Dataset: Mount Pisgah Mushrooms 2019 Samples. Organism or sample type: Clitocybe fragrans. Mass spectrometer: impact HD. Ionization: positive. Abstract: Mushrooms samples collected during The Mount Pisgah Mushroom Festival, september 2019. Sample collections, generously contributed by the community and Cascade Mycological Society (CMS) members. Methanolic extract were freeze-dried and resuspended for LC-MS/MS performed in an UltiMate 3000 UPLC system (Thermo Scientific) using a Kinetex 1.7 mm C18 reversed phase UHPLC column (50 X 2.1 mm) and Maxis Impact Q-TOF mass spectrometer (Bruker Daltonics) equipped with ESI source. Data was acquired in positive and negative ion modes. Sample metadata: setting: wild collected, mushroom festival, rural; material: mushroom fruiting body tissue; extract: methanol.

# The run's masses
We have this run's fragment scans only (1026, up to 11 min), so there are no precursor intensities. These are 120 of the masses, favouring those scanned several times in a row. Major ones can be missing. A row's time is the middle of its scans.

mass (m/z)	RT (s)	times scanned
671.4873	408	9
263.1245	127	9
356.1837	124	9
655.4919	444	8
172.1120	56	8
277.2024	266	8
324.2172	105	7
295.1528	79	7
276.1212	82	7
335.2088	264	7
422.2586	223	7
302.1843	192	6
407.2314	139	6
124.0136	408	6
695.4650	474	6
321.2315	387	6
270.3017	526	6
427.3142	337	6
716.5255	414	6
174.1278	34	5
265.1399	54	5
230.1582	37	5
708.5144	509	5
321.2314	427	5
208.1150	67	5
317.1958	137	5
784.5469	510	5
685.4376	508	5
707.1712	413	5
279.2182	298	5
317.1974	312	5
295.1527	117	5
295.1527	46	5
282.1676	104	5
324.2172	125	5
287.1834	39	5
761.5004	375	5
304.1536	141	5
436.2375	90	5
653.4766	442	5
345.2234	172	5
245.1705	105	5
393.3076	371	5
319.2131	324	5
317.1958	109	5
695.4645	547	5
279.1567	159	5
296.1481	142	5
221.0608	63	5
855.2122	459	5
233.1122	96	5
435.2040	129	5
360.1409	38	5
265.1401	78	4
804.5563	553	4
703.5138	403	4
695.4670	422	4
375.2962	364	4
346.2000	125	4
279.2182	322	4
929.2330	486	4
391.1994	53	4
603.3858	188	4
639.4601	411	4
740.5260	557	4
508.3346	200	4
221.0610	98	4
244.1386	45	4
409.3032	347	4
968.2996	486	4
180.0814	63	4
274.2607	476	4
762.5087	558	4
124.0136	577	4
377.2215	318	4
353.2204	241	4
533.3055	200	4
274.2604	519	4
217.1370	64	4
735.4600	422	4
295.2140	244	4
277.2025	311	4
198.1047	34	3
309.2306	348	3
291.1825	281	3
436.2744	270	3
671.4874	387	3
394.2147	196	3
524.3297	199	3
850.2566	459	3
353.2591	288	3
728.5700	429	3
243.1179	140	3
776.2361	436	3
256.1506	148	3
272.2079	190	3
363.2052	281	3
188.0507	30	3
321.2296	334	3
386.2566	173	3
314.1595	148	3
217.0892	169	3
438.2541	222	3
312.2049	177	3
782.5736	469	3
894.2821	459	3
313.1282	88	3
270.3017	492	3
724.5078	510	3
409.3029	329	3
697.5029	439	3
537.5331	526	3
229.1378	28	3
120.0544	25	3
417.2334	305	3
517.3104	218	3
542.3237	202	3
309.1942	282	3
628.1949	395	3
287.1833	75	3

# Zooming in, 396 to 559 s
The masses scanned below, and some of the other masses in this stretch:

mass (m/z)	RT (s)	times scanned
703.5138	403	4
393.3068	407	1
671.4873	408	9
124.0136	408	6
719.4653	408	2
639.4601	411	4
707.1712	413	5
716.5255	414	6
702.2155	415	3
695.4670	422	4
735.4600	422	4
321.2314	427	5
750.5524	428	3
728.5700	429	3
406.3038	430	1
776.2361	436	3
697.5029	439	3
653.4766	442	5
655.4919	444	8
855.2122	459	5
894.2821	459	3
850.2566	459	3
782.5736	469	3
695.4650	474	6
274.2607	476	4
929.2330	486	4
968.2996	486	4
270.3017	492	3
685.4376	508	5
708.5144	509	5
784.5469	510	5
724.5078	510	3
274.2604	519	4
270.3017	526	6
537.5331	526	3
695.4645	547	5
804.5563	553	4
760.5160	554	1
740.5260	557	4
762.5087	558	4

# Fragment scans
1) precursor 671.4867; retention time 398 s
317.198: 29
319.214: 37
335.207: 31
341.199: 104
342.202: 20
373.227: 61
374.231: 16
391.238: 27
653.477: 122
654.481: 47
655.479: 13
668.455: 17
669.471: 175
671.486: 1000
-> Losses from the precursor: H2O to 653.477.

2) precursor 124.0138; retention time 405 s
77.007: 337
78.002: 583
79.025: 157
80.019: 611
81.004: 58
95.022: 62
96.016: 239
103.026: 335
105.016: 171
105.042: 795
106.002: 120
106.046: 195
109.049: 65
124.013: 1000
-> Losses from the precursor: H2O to 106.002.

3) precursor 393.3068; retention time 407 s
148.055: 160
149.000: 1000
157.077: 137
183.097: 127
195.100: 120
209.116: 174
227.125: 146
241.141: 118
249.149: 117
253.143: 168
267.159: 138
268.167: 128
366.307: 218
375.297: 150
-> Losses from the precursor: H2O to 375.297.

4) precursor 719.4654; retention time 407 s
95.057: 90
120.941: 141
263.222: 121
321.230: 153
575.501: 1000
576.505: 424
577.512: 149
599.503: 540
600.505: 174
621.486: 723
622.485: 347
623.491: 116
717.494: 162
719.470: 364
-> The ion is C39H69NaO8P+. This scan alone may not settle the call.

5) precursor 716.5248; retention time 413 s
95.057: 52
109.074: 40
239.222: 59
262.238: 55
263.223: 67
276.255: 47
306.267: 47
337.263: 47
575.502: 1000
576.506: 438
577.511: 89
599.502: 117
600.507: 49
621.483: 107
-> Level 3: PE 34:2 | C39H74NO8P | [M+H]+. Sum composition; the individual chains are not resolved.
Peaks:
- m/z 262.238 C14H32NO3+
- m/z 263.223 C14H31O4+
- m/z 276.255 C15H34NO3+
- m/z 575.502 C37H67O4+ (C2H8NO4P lost)
- m/z 621.483 C34H70O7P+ (C5H5NO lost)

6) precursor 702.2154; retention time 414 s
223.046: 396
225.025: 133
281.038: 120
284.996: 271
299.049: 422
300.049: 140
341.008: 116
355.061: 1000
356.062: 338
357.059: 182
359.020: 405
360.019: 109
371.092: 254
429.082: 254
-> Formula only (level 4): C30H34F3N3O13, [M+H]+.
Peaks:
- m/z 223.046 C8H8F3NO3+•

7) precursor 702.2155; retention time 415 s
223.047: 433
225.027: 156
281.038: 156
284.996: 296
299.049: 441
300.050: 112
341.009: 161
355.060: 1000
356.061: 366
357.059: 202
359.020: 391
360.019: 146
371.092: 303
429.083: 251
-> Candidate ion formulas, none certain: C32H36N3O15+ 0.10.

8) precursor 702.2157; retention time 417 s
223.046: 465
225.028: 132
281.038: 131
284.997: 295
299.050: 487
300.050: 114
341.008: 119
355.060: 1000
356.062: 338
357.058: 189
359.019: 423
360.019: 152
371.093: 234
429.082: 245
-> Candidate ion formulas, none certain: C32H36N3O15+ 0.10.

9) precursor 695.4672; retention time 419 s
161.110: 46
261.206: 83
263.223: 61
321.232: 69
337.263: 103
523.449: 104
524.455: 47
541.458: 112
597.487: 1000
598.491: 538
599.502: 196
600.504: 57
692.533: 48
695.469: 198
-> Tentative composition C39H68O8P+. Confidence 0.60.
Peaks:
- m/z 261.206 C14H29O4+
- m/z 263.223 C14H31O4+
- m/z 597.487 C39H65O4+ (H3PO4 lost)
- m/z 599.502 C39H67O4+ (HO4P lost)
- m/z 695.469 C39H68O8P+ (precursor)

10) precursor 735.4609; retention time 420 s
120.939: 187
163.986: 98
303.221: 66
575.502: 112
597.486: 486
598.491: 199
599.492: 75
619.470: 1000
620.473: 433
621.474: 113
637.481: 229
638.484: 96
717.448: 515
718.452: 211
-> Tentative composition C39H69NaO9P+. This scan alone may not settle the call.

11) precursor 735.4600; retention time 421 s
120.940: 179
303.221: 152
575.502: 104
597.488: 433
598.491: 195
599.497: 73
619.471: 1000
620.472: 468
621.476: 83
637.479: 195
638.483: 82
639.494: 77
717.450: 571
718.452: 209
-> Tentative composition C39H69NaO9P+. This scan alone may not settle the call. Confidence 0.74.
Peaks:
- m/z 597.488 C37H66NaO4+ (C2H3O5P lost)
- m/z 637.479 C39H66NaO5+ (H3PO4 lost)
- m/z 639.494 C39H68NaO5+ (HO4P lost)
- m/z 717.450 C39H67NaO8P+ (H2O lost)

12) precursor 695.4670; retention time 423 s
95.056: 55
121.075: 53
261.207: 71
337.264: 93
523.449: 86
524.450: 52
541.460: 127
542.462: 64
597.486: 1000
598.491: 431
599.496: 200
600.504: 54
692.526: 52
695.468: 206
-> Tentative composition C39H68O8P+. Confidence 0.60.
Peaks:
- m/z 261.207 C14H29O4+
- m/z 541.460 C36H61O3+ (C3H7O5P lost)
- m/z 597.486 C39H65O4+ (H3PO4 lost)
- m/z 695.468 C39H68O8P+ (precursor)

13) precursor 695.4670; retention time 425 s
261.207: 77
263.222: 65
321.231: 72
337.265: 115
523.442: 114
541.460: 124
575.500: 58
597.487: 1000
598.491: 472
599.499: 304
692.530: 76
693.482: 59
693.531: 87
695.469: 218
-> Tentative composition C39H68O8P+. Confidence 0.60.
Peaks:
- m/z 261.207 C14H29O4+
- m/z 263.222 C14H31O4+
- m/z 541.460 C36H61O3+ (C3H7O5P lost)
- m/z 575.500 C37H67O4+ (C2HO4P lost)
- m/z 597.487 C39H65O4+ (H3PO4 lost)
- m/z 695.469 C39H68O8P+ (precursor)

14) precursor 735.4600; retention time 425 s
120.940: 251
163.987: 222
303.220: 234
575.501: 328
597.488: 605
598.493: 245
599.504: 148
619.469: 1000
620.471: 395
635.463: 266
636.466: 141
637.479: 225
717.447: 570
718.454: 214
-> Losses from the precursor: H2O to 717.447, H3PO4 to 637.479.

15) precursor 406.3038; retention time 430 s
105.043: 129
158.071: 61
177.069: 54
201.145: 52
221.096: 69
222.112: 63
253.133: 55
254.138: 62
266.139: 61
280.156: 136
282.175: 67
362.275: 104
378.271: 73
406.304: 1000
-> Losses from the precursor: C2H4 to 378.271. Fragments with one fitting formula: 158.071 C9H8N3+.

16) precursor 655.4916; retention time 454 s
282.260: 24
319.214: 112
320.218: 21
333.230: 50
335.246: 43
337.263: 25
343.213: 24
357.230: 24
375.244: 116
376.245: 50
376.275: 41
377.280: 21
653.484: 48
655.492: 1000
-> Unassigned.

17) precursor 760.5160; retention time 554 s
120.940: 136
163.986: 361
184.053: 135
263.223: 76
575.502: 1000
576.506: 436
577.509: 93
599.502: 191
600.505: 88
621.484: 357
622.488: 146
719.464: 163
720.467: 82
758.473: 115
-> Level 3: PS 34:2 | C40H74NO10P | [M+H]+.
Peaks:
- m/z 575.502 C37H67O4+ (C3H8NO6P lost)
- m/z 599.502 C39H67O4+
- m/z 621.484 C34H70O7P+ (C6H5NO3 lost)

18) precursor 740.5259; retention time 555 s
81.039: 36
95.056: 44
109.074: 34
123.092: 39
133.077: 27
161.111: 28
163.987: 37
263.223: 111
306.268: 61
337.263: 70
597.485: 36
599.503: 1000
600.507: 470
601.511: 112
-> Fragments are those of a phosphatidylethanolamine. Mass fits PE 36:4, C41H74NO8P, as [M+H]+. Sum composition; the individual chains are not resolved.
Peaks:
- m/z 263.223 C14H31O4+
- m/z 599.503 C39H67O4+ (C2H8NO4P lost)

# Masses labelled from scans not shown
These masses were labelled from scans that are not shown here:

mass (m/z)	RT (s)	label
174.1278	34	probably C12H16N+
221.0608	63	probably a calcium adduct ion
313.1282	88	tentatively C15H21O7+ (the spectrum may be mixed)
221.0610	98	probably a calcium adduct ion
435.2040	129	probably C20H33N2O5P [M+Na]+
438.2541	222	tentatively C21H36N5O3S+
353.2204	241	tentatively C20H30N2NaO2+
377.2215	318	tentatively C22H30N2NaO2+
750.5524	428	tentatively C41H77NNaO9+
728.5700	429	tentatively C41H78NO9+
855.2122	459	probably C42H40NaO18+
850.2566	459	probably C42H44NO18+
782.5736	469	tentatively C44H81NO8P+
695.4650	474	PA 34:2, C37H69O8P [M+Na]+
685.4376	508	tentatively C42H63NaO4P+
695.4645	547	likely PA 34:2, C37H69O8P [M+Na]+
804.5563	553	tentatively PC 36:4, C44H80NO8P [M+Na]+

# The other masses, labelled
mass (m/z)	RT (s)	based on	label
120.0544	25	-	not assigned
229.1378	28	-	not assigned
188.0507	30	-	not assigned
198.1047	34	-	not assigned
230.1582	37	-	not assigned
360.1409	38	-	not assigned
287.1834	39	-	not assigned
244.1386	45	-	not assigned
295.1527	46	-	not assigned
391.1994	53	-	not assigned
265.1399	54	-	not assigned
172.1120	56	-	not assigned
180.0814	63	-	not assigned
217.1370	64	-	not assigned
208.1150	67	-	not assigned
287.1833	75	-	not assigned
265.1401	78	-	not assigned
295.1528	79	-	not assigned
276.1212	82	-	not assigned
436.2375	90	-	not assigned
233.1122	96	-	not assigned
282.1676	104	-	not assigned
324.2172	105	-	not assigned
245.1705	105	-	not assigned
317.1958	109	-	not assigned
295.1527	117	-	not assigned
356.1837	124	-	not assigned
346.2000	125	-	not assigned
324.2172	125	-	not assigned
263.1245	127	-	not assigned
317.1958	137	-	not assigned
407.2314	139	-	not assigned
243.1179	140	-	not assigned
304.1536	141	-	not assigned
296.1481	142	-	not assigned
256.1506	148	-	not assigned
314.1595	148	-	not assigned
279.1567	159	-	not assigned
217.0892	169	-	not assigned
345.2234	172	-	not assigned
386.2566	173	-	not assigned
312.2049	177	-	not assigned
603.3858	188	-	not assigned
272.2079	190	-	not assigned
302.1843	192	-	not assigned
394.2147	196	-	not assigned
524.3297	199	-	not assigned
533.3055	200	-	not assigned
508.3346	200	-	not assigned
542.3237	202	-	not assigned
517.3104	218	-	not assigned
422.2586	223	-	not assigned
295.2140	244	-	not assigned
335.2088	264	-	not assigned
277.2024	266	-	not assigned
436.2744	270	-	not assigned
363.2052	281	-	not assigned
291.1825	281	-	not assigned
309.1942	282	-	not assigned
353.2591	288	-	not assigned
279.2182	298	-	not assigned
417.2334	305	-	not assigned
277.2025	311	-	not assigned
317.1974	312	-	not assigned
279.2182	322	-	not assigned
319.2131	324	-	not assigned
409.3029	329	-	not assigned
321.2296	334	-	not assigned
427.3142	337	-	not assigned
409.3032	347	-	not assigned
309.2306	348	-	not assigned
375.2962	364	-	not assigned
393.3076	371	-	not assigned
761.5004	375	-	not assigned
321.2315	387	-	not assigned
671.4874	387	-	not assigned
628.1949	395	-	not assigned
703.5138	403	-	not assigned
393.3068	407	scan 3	not assigned
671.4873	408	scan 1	not assigned
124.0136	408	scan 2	not assigned
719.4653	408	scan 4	probably C39H69NaO8P+
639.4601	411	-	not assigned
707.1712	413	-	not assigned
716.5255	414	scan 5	PE 34:2, C39H74NO8P [M+H]+
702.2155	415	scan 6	probably C30H34F3N3O13 [M+H]+
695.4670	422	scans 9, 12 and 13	tentatively C39H68O8P+
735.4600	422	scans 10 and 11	tentatively C39H69NaO9P+
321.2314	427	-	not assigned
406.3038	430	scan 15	not assigned
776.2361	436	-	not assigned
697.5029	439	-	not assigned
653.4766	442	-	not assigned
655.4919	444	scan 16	not assigned
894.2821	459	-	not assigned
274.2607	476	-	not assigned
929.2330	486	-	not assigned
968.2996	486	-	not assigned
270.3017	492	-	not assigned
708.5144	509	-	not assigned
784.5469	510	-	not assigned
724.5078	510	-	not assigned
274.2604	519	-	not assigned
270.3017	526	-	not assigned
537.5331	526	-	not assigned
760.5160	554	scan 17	PS 34:2, C40H74NO10P [M+H]+
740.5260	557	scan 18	PE 36:4, C41H74NO8P [M+H]+
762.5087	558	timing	probably [M+Na]+ of the molecule that gives 740.5260 (PE 36:4)
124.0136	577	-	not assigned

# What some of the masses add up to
- At 557 s, 2 masses probably come from one molecule, PE 36:4 (C41H74NO8P): 740.5260 [M+H]+ and 762.5087 [M+Na]+.